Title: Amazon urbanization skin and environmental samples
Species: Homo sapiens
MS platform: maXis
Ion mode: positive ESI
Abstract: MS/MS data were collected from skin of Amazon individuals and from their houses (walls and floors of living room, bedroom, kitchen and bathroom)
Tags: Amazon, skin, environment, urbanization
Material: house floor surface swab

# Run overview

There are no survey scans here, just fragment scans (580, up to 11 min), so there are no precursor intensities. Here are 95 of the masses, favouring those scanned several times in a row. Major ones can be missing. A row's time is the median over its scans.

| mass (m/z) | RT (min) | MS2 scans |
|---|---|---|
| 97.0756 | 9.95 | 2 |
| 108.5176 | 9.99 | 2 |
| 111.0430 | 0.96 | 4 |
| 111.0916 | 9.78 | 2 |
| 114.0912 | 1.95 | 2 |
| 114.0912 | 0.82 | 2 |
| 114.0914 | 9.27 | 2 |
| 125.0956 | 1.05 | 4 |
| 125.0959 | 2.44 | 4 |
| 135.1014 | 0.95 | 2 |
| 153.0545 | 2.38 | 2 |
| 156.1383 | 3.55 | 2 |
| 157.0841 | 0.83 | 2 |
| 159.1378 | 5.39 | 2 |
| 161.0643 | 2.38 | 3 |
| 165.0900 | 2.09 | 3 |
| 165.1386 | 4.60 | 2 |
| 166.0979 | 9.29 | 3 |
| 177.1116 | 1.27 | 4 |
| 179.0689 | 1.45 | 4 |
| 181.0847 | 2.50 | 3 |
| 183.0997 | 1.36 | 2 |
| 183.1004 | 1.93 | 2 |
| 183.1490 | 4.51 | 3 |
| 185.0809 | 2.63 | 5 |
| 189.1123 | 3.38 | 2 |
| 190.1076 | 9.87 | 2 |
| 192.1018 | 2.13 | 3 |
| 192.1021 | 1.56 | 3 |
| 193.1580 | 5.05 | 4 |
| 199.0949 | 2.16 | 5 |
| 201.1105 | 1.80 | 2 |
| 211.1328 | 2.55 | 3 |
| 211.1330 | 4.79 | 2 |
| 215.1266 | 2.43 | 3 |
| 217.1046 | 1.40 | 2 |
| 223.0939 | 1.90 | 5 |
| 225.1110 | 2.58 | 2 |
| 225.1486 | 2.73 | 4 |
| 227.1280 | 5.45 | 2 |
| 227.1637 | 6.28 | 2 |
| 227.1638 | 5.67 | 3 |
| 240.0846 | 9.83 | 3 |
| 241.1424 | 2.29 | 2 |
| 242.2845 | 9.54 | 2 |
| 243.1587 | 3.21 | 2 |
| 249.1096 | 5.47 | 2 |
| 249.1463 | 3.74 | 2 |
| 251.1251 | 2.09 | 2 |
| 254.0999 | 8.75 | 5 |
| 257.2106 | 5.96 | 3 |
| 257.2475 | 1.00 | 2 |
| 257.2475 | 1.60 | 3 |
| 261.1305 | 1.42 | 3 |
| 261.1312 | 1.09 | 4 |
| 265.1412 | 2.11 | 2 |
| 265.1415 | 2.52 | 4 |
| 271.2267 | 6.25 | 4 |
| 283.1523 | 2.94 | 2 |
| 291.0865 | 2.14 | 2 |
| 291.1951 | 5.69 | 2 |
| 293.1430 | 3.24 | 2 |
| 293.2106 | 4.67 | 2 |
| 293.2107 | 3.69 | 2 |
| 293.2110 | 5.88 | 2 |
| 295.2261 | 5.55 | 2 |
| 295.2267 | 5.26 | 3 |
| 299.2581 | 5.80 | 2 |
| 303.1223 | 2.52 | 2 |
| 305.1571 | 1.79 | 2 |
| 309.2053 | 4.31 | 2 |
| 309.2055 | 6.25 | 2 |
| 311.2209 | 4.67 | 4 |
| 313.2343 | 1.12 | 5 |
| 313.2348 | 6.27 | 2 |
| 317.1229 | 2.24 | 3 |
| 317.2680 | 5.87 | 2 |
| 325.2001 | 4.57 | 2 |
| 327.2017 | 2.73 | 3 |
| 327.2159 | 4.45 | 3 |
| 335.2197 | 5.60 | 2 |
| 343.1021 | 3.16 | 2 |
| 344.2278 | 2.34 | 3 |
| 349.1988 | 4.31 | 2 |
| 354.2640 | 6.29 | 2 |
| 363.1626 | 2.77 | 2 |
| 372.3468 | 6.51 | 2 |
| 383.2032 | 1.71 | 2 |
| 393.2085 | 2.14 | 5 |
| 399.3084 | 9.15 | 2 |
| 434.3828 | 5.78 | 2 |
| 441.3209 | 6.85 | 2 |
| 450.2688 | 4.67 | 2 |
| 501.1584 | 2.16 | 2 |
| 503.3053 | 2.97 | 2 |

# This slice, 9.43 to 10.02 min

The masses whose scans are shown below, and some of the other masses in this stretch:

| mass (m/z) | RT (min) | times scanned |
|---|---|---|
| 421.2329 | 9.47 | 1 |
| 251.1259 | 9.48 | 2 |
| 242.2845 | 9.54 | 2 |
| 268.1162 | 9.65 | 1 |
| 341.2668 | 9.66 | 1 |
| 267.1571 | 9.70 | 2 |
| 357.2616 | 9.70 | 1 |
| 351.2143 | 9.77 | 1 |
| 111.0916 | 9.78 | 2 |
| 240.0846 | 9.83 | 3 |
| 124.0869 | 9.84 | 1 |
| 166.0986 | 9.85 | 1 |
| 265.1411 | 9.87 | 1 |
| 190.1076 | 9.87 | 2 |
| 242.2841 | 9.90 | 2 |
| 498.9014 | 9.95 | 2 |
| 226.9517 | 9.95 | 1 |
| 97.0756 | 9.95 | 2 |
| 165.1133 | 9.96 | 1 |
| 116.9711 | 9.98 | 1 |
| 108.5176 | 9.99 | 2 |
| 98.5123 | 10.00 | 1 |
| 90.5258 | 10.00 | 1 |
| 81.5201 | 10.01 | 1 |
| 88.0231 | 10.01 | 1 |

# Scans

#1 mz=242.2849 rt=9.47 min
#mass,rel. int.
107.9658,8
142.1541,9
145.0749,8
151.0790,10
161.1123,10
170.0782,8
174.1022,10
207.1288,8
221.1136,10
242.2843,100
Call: Ion formula probably C16H36N+.

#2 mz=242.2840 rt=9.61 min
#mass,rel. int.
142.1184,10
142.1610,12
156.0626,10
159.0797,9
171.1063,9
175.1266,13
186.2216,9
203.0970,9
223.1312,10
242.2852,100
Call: Ion formula probably C16H36N+.

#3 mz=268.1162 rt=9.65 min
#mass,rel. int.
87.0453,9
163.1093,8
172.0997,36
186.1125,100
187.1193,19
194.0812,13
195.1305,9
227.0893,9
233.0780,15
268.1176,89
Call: Likely formula C11H19NO5 ([M+Na]+, ion C11H19NNaO5+). A better scan would help confirm this. (p = 0.73).
Peak assignments: 163.1093 C9H16NaO+; 186.1125 C9H16NO3+ loss of C2H3NaO2; 194.0812 C10H12NO3+; 227.0893 C9H16NaO5+ loss of C2H3N; 268.1176 C11H19NNaO5+ precursor
Structure candidates for C11H19NO5 [M+Na]+, most likely first: CCC(=O)OCCN(CCOC(C)=O)C(C)=O (in silico) (8%); 2-[formyl(2-propanoyloxyethyl)amino]ethyl propanoate, CCC(=O)OCCN(C=O)CCOC(=O)CC (7%); other (85%)

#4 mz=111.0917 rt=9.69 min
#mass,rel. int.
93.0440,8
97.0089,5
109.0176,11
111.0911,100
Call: Ion formula probably C6H11N2+.

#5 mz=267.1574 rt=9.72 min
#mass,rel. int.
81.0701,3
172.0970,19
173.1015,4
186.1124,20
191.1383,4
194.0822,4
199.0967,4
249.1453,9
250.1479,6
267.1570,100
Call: Ion formula probably C15H23O4+. This spectrum alone may not be enough to confirm it.

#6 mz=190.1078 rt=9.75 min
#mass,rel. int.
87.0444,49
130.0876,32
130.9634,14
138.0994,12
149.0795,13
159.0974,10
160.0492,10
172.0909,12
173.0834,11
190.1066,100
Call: Ion formula probably C8H16NO4+.

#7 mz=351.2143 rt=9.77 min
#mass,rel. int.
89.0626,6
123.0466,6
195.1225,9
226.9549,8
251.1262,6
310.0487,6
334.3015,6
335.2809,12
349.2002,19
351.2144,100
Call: No annotation.

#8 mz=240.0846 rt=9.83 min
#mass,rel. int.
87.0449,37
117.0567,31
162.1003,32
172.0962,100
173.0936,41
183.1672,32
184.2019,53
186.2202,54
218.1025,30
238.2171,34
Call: By mass alone: 87.0449 C4H7O2+.

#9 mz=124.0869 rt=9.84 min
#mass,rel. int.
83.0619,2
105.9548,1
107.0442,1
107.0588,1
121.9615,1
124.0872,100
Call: Ion formula probably C6H10N3+. A better scan would help confirm this.

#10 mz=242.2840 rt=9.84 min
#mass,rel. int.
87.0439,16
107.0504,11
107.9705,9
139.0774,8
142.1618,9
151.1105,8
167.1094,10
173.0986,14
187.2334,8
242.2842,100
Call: Ion formula probably C16H36N+.

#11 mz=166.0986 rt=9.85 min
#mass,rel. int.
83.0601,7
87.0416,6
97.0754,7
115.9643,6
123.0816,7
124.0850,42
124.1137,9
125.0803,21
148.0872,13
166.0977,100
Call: Neutral losses: H2O to 148.0872. By mass alone: 97.0754 C5H9N2+, 83.0601 C4H7N2+.

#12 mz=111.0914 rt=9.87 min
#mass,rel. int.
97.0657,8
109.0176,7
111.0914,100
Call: Ion formula probably C6H11N2+. A better scan would help confirm this.

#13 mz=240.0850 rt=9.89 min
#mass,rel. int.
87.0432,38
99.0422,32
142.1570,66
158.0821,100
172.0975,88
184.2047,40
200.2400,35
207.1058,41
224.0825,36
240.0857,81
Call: By mass alone: 172.0975 C8H14NO3+, 87.0432 C4H7O2+.

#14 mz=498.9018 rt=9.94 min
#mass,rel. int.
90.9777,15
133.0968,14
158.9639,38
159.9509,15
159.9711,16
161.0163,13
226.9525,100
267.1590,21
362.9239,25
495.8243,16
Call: By mass alone: 133.0968 C5H13N2O2+.

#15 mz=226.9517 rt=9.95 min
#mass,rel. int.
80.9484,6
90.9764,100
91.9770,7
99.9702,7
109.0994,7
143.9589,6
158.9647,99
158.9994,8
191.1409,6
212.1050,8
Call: Reads as salt cluster ion. (p = 0.80)

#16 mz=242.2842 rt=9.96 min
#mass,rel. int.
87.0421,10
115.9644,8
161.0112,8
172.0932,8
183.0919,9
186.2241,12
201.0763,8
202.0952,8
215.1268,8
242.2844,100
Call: Ion formula probably C16H36N+.

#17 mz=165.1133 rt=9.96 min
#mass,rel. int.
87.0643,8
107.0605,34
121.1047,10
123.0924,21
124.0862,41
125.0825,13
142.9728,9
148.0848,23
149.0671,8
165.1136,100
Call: Ion formula probably C8H13N4+.

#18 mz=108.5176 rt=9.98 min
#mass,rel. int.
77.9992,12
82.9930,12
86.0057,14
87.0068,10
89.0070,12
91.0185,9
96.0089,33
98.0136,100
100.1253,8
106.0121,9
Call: No annotation.

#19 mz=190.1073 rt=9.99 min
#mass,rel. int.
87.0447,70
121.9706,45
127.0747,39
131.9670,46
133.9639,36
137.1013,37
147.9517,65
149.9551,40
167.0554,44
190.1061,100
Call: Ion formula probably C8H16NO4+. Much of the strong signal is not assigned to this ion.

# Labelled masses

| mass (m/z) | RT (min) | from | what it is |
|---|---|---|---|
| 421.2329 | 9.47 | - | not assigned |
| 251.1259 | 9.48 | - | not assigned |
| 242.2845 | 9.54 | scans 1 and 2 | tentatively C16H36N+ |
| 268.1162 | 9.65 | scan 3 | probably C11H19NO5 [M+Na]+ |
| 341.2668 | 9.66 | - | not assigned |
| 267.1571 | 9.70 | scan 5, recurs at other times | tentatively C15H23O4+ (perhaps background, or a peak's tail) |
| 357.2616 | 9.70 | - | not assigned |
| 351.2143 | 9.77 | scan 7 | not assigned |
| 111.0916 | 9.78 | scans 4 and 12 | tentatively C6H11N2+ |
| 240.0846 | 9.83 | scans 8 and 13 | not assigned |
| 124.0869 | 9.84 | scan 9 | tentatively C6H10N3+ |
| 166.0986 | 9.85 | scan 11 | not assigned |
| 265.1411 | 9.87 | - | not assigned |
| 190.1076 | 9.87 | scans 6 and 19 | tentatively C8H16NO4+ |
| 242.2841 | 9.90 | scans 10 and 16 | tentatively C16H36N+ |
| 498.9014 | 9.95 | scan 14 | not assigned |
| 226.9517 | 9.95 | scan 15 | probably a salt cluster ion |
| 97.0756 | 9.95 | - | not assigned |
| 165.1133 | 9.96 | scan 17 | tentatively C8H13N4+ |
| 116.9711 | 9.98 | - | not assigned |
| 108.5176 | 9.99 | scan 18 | not assigned |
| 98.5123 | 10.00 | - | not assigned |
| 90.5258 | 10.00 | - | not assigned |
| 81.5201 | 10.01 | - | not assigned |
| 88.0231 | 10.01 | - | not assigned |